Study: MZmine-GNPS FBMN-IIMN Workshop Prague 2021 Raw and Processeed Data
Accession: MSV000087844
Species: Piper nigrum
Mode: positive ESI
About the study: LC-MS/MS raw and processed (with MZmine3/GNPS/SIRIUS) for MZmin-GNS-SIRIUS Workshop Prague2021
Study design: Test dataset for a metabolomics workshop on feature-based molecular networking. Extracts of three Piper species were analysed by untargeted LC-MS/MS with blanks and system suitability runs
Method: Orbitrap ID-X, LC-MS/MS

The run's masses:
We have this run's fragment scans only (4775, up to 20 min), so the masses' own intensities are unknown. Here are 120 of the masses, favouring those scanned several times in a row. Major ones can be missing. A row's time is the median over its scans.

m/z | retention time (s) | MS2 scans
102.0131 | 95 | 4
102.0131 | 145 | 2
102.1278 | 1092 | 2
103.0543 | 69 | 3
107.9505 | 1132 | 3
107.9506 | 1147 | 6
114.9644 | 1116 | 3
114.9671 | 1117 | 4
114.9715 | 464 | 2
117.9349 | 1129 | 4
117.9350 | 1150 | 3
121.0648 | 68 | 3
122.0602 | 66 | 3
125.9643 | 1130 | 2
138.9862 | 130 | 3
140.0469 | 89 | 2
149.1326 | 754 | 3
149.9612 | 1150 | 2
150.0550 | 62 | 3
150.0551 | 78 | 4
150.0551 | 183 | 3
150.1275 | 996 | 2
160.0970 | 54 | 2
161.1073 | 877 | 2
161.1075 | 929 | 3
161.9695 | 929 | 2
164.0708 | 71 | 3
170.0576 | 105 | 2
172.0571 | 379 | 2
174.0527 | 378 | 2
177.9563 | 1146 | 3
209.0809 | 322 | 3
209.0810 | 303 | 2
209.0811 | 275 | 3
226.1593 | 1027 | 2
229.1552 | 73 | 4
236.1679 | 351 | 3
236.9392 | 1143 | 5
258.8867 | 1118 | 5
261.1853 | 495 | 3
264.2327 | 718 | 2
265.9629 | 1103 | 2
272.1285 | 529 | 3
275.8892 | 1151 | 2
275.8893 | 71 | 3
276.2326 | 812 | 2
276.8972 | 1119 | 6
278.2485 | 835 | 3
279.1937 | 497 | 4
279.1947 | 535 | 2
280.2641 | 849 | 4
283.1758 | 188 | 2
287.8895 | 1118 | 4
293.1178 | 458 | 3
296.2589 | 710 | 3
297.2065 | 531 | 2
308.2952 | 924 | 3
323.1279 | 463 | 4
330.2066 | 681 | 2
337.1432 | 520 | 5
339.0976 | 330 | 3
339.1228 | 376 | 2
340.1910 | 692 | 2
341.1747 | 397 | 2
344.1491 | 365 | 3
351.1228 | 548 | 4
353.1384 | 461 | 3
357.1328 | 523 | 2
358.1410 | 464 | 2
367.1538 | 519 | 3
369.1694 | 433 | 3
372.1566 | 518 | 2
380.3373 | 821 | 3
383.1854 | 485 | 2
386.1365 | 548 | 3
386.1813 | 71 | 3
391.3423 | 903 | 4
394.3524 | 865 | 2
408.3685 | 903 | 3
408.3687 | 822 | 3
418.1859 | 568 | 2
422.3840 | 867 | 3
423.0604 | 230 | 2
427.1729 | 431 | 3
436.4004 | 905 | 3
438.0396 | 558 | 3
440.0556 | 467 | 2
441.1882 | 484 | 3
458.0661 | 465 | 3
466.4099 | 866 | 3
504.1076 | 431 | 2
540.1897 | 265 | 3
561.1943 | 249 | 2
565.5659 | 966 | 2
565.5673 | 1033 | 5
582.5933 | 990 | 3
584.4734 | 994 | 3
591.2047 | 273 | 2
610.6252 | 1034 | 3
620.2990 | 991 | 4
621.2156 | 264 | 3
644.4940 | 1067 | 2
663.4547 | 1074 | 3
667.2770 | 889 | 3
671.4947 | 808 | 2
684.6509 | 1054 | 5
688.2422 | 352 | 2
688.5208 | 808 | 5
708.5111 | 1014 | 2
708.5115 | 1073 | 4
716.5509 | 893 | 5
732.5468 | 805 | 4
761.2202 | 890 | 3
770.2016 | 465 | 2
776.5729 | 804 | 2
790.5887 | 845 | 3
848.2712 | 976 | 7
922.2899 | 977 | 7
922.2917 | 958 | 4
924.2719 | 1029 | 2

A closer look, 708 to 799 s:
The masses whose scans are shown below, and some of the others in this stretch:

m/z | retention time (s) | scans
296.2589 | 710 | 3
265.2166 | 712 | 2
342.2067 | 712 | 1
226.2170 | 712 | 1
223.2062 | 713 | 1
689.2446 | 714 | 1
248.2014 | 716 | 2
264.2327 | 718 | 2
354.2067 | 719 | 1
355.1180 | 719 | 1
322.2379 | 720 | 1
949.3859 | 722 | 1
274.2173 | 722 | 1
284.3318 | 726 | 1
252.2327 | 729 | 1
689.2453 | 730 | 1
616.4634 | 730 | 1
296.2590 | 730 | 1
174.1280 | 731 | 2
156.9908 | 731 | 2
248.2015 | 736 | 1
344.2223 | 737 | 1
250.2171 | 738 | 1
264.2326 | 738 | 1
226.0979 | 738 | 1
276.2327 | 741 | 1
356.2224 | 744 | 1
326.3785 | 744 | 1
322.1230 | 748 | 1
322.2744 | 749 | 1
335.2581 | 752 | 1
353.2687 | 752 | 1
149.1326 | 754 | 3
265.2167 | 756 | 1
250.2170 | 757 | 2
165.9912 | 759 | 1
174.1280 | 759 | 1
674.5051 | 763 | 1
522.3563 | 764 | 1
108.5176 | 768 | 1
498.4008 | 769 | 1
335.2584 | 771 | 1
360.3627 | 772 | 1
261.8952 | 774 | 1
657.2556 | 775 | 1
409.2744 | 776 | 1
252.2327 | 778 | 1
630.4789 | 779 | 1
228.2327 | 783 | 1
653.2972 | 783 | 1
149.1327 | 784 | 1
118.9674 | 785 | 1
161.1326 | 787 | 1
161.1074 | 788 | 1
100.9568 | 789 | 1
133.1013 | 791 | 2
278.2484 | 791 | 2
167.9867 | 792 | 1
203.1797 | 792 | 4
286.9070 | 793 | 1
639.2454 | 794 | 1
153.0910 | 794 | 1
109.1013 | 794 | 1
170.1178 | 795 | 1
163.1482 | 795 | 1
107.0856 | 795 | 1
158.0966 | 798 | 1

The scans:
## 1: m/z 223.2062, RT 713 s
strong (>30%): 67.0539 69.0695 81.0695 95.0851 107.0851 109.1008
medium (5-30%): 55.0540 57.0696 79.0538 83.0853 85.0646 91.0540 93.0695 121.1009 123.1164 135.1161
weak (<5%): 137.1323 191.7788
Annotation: Composition C15H27O+; not identified further. Estimated probability 1.00.
Peak formulas, by exact mass: 137.1323 C10H17+; 135.1161 C10H15+; 123.1164 C9H15+; 121.1009 C9H13+; 109.1008 C8H13+; 107.0851 C8H11+; 95.0851 C7H11+; 93.0695 C7H9+; 91.0540 C7H7+; 85.0646 C5H9O+; 83.0853 C6H11+; 81.0695 C6H9+; 79.0538 C6H7+; 69.0695 C5H9+; 67.0539 C5H7+; 57.0696 C4H9+; 55.0540 C4H7+

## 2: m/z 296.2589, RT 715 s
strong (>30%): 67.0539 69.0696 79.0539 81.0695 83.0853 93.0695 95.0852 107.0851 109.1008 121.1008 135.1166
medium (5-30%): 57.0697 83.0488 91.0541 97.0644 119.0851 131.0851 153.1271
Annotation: Composition C18H34NO2+; not identified further. Estimated probability 1.00.
Peak formulas, by exact mass: 153.1271 C10H17O+; 135.1166 C10H15+; 131.0851 C10H11+; 121.1008 C9H13+; 119.0851 C9H11+; 109.1008 C8H13+; 107.0851 C8H11+; 97.0644 C6H9O+; 95.0852 C7H11+; 93.0695 C7H9+; 91.0541 C7H7+; 83.0853 C6H11+; 83.0488 C5H7O+; 81.0695 C6H9+; 79.0539 C6H7+; 69.0696 C5H9+; 67.0539 C5H7+; 57.0697 C4H9+

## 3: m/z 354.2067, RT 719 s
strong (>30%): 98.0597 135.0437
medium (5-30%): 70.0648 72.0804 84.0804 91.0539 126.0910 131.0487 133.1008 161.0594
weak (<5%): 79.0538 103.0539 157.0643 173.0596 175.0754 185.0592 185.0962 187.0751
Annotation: Composition C22H28NO3+; not identified further. Estimated probability 1.00. Class: Benzodioxoles.
Peak formulas, by exact mass: 161.0594 C10H9O2+; 135.0437 C8H7O2+; 133.1008 C10H13+; 131.0487 C9H7O+; 126.0910 C7H12NO+; 98.0597 C5H8NO+; 91.0539 C7H7+; 84.0804 C5H10N+; 72.0804 C4H10N+; 70.0648 C4H8N+

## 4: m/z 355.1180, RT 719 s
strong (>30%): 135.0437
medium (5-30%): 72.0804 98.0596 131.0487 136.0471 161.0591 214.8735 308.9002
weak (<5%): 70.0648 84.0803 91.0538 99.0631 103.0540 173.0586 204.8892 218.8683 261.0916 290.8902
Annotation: C20H19O6+; most likely C20H18O6 as [M+H]+. No structure assigned. Estimated probability 0.96. Class: Furanoid lignans.
Possible structures for C20H18O6 [M+H]+ (probability): 58% Hinokinin, O=C1OCC(Cc2ccc3c(c2)OCO3)C1Cc1ccc2c(c1)OCO2; 42% other
Peak formulas, by exact mass: 161.0591 C10H9O2+; 135.0437 C8H7O2+; 131.0487 C9H7O+

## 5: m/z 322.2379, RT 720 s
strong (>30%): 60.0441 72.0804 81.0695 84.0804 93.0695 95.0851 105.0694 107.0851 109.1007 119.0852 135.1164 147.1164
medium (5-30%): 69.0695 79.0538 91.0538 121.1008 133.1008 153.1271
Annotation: Composition C19H32NO3+; not identified further. Estimated probability 1.00.
Peak formulas, by exact mass: 153.1271 C10H17O+; 147.1164 C11H15+; 135.1164 C10H15+; 133.1008 C10H13+; 121.1008 C9H13+; 119.0852 C9H11+; 109.1007 C8H13+; 107.0851 C8H11+; 105.0694 C8H9+; 95.0851 C7H11+; 93.0695 C7H9+; 91.0538 C7H7+; 84.0804 C5H10N+; 81.0695 C6H9+; 79.0538 C6H7+; 72.0804 C4H10N+; 69.0695 C5H9+; 60.0441 C2H6NO+

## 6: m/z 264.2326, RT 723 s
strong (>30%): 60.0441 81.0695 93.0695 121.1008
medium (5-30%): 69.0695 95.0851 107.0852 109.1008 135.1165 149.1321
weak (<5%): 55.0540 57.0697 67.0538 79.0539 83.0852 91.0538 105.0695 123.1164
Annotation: Composition C17H30NO+; not identified further. Estimated probability 1.00. Class: Prenol lipids.
Peak formulas, by exact mass: 149.1321 C11H17+; 135.1165 C10H15+; 123.1164 C9H15+; 121.1008 C9H13+; 109.1008 C8H13+; 107.0852 C8H11+; 95.0851 C7H11+; 93.0695 C7H9+; 81.0695 C6H9+; 79.0539 C6H7+; 69.0695 C5H9+; 60.0441 C2H6NO+

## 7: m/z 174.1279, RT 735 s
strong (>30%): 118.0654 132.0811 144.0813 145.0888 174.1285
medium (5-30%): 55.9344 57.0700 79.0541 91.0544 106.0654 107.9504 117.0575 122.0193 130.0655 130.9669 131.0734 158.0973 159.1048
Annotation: C12H16N+; most likely C12H15N as [M+H]+. No structure assigned. Estimated probability 0.79.
Possible structures for C12H15N [M+H]+ (probability): 45% 2,2,4-Trimethyl-1,2-dihydroquinoline, CC1=CC(C)(C)Nc2ccccc21; 6% 2,2,3-trimethyl-1H-quinoline, CC1=Cc2ccccc2NC1(C)C; 49% other
Peak formulas, by exact mass: 174.1285 C12H16N+ precursor; 145.0888 C10H11N+•; 144.0813 C10H10N+; 132.0811 C9H10N+; 131.0734 C9H9N+•; 130.0655 C9H8N+; 118.0654 C8H8N+; 117.0575 C8H7N+•; 106.0654 C7H8N+; 91.0544 C7H7+; 79.0541 C6H7+; 57.0700 C4H9+

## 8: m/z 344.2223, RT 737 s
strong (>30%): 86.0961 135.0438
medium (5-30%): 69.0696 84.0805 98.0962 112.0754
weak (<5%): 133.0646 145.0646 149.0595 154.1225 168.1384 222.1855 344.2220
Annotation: Level 2: Piperolein B | C21H29NO3 | [M+H]+ | O=C(CCCCCCC=Cc1ccc2c(c1)OCO2)N1CCCCC1.
Peak formulas, by exact mass: 344.2220 C21H30NO3+ precursor; 222.1855 C14H24NO+ from *C=CCCCCCCC(=O)N1CCCCC1; 168.1384 C10H18NO+ from *CCCCC(=O)N1CCCCC1; 154.1225 C9H16NO+ from *CCCC(=O)N1CCCCC1; 149.0595 C9H9O2+ from *C=Cc1ccc2c(c1)OCO2; 135.0438 C8H7O2+; 112.0754 C6H10NO+ from *C(=O)N1CCCCC1; 98.0962 C6H12N+; 86.0961 C5H12N+ from *N1CCCCC1; 84.0805 C5H10N+ tetrahydropyridinium (piperidine type); 69.0696 C5H9+

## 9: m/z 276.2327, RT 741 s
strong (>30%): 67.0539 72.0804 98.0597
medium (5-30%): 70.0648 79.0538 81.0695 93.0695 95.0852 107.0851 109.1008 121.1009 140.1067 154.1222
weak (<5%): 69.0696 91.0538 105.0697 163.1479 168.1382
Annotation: Composition C18H30NO+; not identified further. Estimated probability 0.95. Class: Pyrrolidines.
Peak formulas, by exact mass: 154.1222 C9H16NO+; 140.1067 C8H14NO+; 121.1009 C9H13+; 109.1008 C8H13+; 107.0851 C8H11+; 98.0597 C5H8NO+; 95.0852 C7H11+; 93.0695 C7H9+; 91.0538 C7H7+; 81.0695 C6H9+; 79.0538 C6H7+; 72.0804 C4H10N+; 70.0648 C4H8N+; 67.0539 C5H7+

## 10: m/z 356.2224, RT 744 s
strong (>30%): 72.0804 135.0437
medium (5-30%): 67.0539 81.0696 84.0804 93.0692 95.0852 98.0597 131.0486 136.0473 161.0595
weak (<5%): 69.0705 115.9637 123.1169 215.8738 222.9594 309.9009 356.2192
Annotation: Composition C22H30NO3+; not identified further. Estimated probability 1.00. Class: Benzodioxoles.
Peak formulas, by exact mass: 356.2192 C22H30NO3+ precursor; 161.0595 C10H9O2+; 135.0437 C8H7O2+; 131.0486 C9H7O+; 98.0597 C5H8NO+; 95.0852 C7H11+; 93.0692 C7H9+; 84.0804 C5H10N+; 81.0696 C6H9+; 72.0804 C4H10N+; 67.0539 C5H7+

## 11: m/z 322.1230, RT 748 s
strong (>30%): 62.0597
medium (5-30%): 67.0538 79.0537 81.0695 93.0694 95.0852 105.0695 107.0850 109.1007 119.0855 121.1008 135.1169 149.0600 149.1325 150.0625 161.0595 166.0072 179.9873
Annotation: By mass alone: 149.1325 C11H17+, 135.1169 C10H15+, 121.1008 C9H13+, 119.0855 C9H11+, 109.1007 C8H13+, 107.0850 C8H11+, 105.0695 C8H9+, 95.0852 C7H11+, 93.0694 C7H9+, 81.0695 C6H9+, 79.0537 C6H7+, 67.0538 C5H7+, 62.0597 C2H8NO+. Ranked ion formulas (unconfirmed): C15H20N3O3S+, score 0.12.

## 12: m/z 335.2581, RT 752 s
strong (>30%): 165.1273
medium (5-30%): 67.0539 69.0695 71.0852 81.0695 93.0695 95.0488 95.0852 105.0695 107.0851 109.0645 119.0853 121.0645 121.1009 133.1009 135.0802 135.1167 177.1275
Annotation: C21H35O3+; most likely C21H34O3 as [M+H]+. No structure assigned. Estimated probability 0.80.
Peak formulas, by exact mass: 177.1275 C12H17O+; 165.1273 C11H17O+; 135.1167 C10H15+; 135.0802 C9H11O+; 133.1009 C10H13+; 121.1009 C9H13+; 121.0645 C8H9O+; 119.0853 C9H11+; 109.0645 C7H9O+; 107.0851 C8H11+; 105.0695 C8H9+; 95.0852 C7H11+; 95.0488 C6H7O+; 93.0695 C7H9+; 81.0695 C6H9+; 71.0852 C5H11+; 69.0695 C5H9+; 67.0539 C5H7+

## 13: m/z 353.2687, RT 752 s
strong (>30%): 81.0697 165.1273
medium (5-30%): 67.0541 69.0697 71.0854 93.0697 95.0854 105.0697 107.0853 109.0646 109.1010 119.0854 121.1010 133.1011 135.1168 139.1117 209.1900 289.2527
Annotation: C21H37O4+; most likely C21H36O4 as [M+H]+. No structure assigned. Estimated probability 0.95.
Peak formulas, by exact mass: 289.2527 C20H33O+; 209.1900 C14H25O+; 165.1273 C11H17O+; 139.1117 C9H15O+; 135.1168 C10H15+; 133.1011 C10H13+; 121.1010 C9H13+; 119.0854 C9H11+; 109.1010 C8H13+; 109.0646 C7H9O+; 107.0853 C8H11+; 105.0697 C8H9+; 95.0854 C7H11+; 93.0697 C7H9+; 81.0697 C6H9+; 71.0854 C5H11+; 69.0697 C5H9+; 67.0541 C5H7+

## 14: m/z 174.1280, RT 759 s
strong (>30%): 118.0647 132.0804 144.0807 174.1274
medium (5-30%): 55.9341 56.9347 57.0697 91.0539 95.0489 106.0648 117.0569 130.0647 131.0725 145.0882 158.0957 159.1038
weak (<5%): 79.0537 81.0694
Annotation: C12H16N+; most likely C12H15N as [M+H]+. No structure assigned. Estimated probability 0.79.
Possible structures for C12H15N [M+H]+ (probability): 45% 2,2,4-Trimethyl-1,2-dihydroquinoline, CC1=CC(C)(C)Nc2ccccc21; 6% 2,2,3-trimethyl-1H-quinoline, CC1=Cc2ccccc2NC1(C)C; 49% other
Peak formulas, by exact mass: 174.1274 C12H16N+ precursor; 159.1038 C11H13N+•; 158.0957 C11H12N+; 145.0882 C10H11N+•; 144.0807 C10H10N+; 132.0804 C9H10N+; 131.0725 C9H9N+•; 130.0647 C9H8N+; 118.0647 C8H8N+; 117.0569 C8H7N+•; 106.0648 C7H8N+; 91.0539 C7H7+; 81.0694 C6H9+; 79.0537 C6H7+; 57.0697 C4H9+

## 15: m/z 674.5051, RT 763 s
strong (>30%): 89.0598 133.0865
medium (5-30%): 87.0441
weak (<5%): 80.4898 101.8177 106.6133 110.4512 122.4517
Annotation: C33H72NO12+; most likely C33H68O12 as [M+NH4]+. No structure assigned. Estimated probability 0.75.
Possible structures for C33H68O12 [M+NH4]+ (probability): 12% CCCCCCCCCCCOCCOCCOCCOCCOCCOCCOCCOCCOCCOCCOCCO; 4% CCCCCCOCCOCCOCCOCCOCCOCCOCCOCCOCCOCCOCCOCCCCC; 84% other
Peak formulas, by exact mass: 133.0865 C6H13O3+; 89.0598 C4H9O2+; 87.0441 C4H7O2+

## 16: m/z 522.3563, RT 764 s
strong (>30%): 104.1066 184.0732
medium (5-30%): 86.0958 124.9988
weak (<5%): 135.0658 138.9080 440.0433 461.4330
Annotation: [M+H]+ of LPC 18:1, C26H52NO7P (rule-based lipid annotation).
Peak formulas, by exact mass: 184.0732 C5H15NO4P+; 124.9988 C2H6O4P+; 104.1066 C5H14NO+; 86.0958 C5H12N+

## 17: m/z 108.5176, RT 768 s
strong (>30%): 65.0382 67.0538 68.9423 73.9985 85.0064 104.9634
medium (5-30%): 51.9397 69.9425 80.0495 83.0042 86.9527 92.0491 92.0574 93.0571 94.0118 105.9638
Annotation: No confident match or formula.

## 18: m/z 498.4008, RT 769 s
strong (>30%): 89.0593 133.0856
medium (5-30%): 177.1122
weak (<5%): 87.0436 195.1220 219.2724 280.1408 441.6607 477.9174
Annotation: Tentatively CCCCCCCCCCCOCCOCCOCCOCCOCCOCCOCCO or a related isomer (C25H52O8, [M+NH4]+). Estimated probability 0.66. Class: Organooxygen compounds.
Peak formulas, by exact mass: 177.1122 C8H17O4+; 133.0856 C6H13O3+; 89.0593 C4H9O2+

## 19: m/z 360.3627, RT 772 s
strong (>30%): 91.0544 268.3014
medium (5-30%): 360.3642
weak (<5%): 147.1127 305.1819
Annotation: Likely Cetalkonium, CCCCCCCCCCCCCCCC[N+](C)(C)Cc1ccccc1 or a close isomer (C25H46N, [M]+). Estimated probability 0.71. Class: Benzene and substituted derivatives.
Peak formulas, by exact mass: 360.3642 C25H46N+ precursor; 91.0544 C7H7+

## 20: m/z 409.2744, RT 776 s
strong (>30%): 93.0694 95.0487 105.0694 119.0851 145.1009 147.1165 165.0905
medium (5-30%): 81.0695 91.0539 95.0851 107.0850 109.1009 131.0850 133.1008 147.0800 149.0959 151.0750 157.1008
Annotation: C27H37O3+; most likely C27H36O3 as [M+H]+. No structure assigned. Estimated probability 0.80.
Possible structures for C27H36O3 [M+H]+ (probability): 23% Apo-10'-violaxanthal, CC(C=CC=O)=CC=CC=C(C)C=CC=C(C)C=CC12OC1(C)CC(O)CC2(C)C; 5% CC(C=CC=O)=CC=CC=C(C)C=CC=C(C)C1C=C2C(C)(C)CC(O)CC2(C)O1 (in silico); 3% CC(=O)CCCC(C)(C)C(=O)C=CC(C)=CC=CC(C)=CC=CC=C(C)C=CC=O; 69% other
Peak formulas, by exact mass: 165.0905 C10H13O2+; 157.1008 C12H13+; 151.0750 C9H11O2+; 149.0959 C10H13O+; 147.1165 C11H15+; 147.0800 C10H11O+; 145.1009 C11H13+; 133.1008 C10H13+; 131.0850 C10H11+; 119.0851 C9H11+; 109.1009 C8H13+; 107.0850 C8H11+; 105.0694 C8H9+; 95.0851 C7H11+; 95.0487 C6H7O+; 93.0694 C7H9+; 91.0539 C7H7+; 81.0695 C6H9+

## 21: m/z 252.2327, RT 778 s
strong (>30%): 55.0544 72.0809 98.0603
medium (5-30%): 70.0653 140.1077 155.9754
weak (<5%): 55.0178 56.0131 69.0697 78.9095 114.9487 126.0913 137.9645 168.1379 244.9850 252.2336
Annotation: Composition C16H30NO+; not identified further. Estimated probability 1.00. Class: Pyrrolidines.
Peak formulas, by exact mass: 252.2336 C16H30NO+ precursor; 126.0913 C7H12NO+; 98.0603 C5H8NO+; 72.0809 C4H10N+; 70.0653 C4H8N+; 55.0544 C4H7+

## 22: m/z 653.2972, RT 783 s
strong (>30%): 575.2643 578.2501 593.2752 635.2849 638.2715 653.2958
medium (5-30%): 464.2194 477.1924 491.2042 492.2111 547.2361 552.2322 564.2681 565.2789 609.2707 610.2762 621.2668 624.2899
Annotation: Tentative composition C37H41N4O7+. Estimated probability 0.59.
Peak formulas, by exact mass: 653.2958 C37H41N4O7+ precursor; 638.2715 C36H38N4O7+•; 635.2849 C37H39N4O6+; 624.2899 C36H40N4O6+•; 621.2668 C36H37N4O6+; 593.2752 C35H37N4O5+; 575.2643 C35H35N4O4+; 565.2789 C34H37N4O4+; 564.2681 C31H38N3O7+; 492.2111 C27H30N3O6+; 491.2042 C29H31O7+

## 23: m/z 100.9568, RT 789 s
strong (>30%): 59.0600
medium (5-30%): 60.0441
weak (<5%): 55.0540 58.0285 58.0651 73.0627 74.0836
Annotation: No annotation.

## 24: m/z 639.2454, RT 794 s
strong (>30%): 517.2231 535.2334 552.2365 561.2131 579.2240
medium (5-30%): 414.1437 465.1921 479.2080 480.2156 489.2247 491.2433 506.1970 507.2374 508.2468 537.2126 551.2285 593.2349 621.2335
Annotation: C35H35N4O8+; most likely C35H34N4O8 as [M+H]+. No structure assigned. Estimated probability 0.94. Class: Tetrapyrroles and derivatives.
Peak formulas, by exact mass: 621.2335 C35H33N4O7+; 552.2365 C34H34NO6+; 537.2126 C31H29N4O5+; 535.2334 C32H31N4O4+; 517.2231 C32H29N4O3+; 508.2468 C33H34NO4+; 480.2156 C31H30NO4+; 414.1437 C24H20N3O4+

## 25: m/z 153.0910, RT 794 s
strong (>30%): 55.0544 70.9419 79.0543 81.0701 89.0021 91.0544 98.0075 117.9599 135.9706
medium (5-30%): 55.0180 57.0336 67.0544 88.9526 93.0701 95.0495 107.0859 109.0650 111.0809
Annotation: Composition C9H13O2+; not identified further. Some main peaks are unassigned, so the spectrum may be mixed.

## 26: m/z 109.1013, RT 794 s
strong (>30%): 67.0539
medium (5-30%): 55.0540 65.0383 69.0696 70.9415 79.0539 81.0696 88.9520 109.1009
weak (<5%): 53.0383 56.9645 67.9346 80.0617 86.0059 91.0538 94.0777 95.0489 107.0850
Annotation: Composition C8H13+; not identified further. Estimated probability 1.00.
Peak formulas, by exact mass: 109.1009 C8H13+ precursor; 81.0696 C6H9+; 79.0539 C6H7+; 69.0696 C5H9+; 67.0539 C5H7+; 65.0383 C5H5+; 55.0540 C4H7+; 53.0383 C4H5+

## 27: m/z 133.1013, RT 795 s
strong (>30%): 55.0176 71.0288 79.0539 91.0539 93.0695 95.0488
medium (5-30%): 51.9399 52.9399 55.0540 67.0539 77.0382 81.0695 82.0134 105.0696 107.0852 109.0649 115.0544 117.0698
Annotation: Composition C10H13+; not identified further. Estimated probability 1.00.
Peak formulas, by exact mass: 117.0698 C9H9+; 107.0852 C8H11+; 105.0696 C8H9+; 93.0695 C7H9+; 91.0539 C7H7+; 81.0695 C6H9+; 79.0539 C6H7+; 77.0382 C6H5+; 67.0539 C5H7+; 55.0540 C4H7+

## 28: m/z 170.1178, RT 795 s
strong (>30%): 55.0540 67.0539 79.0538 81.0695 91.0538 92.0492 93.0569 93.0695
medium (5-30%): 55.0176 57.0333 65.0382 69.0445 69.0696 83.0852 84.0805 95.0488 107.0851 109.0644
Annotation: Composition C9H16NO2+; not identified further. Estimated probability 0.99.
Possible structures for C9H15NO2 [M+H]+ (probability): 10% azecane-2,10-dione, O=C1CCCCCCCC(=O)N1; 90% other
Peak formulas, by exact mass: 109.0644 C7H9O+; 107.0851 C8H11+; 95.0488 C6H7O+; 93.0695 C7H9+; 93.0569 C6H7N+•; 92.0492 C6H6N+; 91.0538 C7H7+; 84.0805 C5H10N+; 83.0852 C6H11+; 81.0695 C6H9+; 79.0538 C6H7+; 69.0696 C5H9+; 67.0539 C5H7+; 65.0382 C5H5+; 57.0333 C3H5O+; 55.0540 C4H7+; 55.0176 C3H3O+

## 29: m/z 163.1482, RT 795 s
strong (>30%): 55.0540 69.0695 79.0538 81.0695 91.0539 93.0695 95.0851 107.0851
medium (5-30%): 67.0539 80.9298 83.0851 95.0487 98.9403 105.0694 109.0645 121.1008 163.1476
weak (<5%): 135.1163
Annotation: Composition C12H19+; not identified further. Estimated probability 1.00.
Peak formulas, by exact mass: 163.1476 C12H19+ precursor; 135.1163 C10H15+; 121.1008 C9H13+; 107.0851 C8H11+; 105.0694 C8H9+; 95.0851 C7H11+; 93.0695 C7H9+; 91.0539 C7H7+; 83.0851 C6H11+; 81.0695 C6H9+; 79.0538 C6H7+; 69.0695 C5H9+; 67.0539 C5H7+; 55.0540 C4H7+

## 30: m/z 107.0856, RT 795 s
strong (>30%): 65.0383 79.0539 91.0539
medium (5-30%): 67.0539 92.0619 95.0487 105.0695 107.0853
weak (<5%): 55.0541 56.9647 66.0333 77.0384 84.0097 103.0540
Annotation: Composition C8H11+; not identified further. Estimated probability 1.00.
Peak formulas, by exact mass: 107.0853 C8H11+ precursor; 91.0539 C7H7+; 79.0539 C6H7+; 67.0539 C5H7+; 65.0383 C5H5+

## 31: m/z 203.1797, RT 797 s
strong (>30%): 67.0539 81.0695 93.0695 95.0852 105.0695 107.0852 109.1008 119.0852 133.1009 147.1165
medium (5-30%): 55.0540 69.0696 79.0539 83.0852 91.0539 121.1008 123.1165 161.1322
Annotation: Composition C15H23+; not identified further. Estimated probability 1.00.
Peak formulas, by exact mass: 161.1322 C12H17+; 147.1165 C11H15+; 133.1009 C10H13+; 123.1165 C9H15+; 121.1008 C9H13+; 119.0852 C9H11+; 109.1008 C8H13+; 107.0852 C8H11+; 105.0695 C8H9+; 95.0852 C7H11+; 93.0695 C7H9+; 91.0539 C7H7+; 83.0852 C6H11+; 81.0695 C6H9+; 79.0539 C6H7+; 69.0696 C5H9+; 67.0539 C5H7+; 55.0540 C4H7+

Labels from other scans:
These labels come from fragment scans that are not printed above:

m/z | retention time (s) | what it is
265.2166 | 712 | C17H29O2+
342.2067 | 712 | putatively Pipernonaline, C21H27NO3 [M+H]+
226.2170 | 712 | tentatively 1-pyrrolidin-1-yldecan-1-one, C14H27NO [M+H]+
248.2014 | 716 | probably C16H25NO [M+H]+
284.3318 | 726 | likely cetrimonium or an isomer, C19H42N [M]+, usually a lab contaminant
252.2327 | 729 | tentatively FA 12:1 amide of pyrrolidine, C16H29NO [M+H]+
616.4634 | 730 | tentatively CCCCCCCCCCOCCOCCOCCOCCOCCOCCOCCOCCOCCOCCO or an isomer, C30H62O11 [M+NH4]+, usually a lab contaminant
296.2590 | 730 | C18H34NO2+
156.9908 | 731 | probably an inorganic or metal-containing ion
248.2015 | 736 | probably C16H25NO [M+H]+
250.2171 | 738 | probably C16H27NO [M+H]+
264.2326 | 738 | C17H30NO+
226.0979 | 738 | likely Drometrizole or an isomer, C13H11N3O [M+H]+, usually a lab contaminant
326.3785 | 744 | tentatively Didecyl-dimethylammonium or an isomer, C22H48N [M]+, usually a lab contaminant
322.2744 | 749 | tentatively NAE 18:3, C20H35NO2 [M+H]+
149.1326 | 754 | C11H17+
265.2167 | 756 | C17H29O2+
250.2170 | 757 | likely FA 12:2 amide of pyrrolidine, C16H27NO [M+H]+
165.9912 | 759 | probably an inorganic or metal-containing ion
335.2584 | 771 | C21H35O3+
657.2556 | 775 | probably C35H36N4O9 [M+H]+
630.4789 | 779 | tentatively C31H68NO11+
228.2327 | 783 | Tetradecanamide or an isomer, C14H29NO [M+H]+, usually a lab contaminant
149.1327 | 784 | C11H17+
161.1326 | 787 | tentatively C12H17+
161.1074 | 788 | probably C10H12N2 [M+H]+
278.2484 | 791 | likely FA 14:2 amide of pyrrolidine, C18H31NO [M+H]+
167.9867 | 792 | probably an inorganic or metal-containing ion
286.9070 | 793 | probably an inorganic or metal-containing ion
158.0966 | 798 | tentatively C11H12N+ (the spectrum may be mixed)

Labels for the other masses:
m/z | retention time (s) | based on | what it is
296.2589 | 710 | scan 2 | C18H34NO2+
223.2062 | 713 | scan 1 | C15H27O+
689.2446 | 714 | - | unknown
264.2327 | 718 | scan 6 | C17H30NO+
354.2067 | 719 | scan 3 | C22H28NO3+
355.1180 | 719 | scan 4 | probably C20H18O6 [M+H]+
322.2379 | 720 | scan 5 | C19H32NO3+
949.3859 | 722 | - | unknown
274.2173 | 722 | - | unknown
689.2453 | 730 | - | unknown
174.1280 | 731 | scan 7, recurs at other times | probably C12H15N [M+H]+ (perhaps background, or a peak's tail)
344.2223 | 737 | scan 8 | putatively Piperolein B, C21H29NO3 [M+H]+
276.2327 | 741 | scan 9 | C18H30NO+
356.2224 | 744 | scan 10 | C22H30NO3+
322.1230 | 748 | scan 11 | unknown
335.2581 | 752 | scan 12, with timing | probably [M+H-H2O]+ of the molecule that gives 353.2687 (C21H36O4)
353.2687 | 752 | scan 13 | probably C21H36O4 [M+H]+
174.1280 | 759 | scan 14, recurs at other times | probably C12H15N [M+H]+ (perhaps background, or a peak's tail)
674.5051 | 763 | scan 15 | probably C33H68O12 [M+NH4]+
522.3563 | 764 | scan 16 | LPC 18:1, C26H52NO7P [M+H]+
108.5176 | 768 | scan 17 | unknown
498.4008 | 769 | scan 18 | tentatively CCCCCCCCCCCOCCOCCOCCOCCOCCOCCOCCO or an isomer, C25H52O8 [M+NH4]+, usually a lab contaminant
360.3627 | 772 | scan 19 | likely Cetalkonium or an isomer, C25H46N [M]+, usually a lab contaminant
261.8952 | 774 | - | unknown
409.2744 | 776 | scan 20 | probably C27H36O3 [M+H]+
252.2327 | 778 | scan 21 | C16H30NO+
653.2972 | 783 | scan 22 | tentatively C37H41N4O7+
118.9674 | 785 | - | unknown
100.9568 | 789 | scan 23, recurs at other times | unknown (perhaps background, or a peak's tail)
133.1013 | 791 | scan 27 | C10H13+
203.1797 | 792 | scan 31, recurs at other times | C15H23+ (perhaps background, or a peak's tail)
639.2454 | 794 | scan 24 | probably C35H34N4O8 [M+H]+
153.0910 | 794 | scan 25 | probably C9H13O2+ (the spectrum may be mixed)
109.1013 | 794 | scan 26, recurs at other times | C8H13+ (perhaps background, or a peak's tail)
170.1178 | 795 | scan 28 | C9H16NO2+
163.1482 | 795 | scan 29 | C12H19+
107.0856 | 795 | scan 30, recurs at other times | C8H11+ (perhaps background, or a peak's tail)

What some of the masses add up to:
- At 752 s, 2 masses probably come from one molecule, C21H36O4: 353.2687 [M+H]+ and 335.2581 [M+H-H2O]+.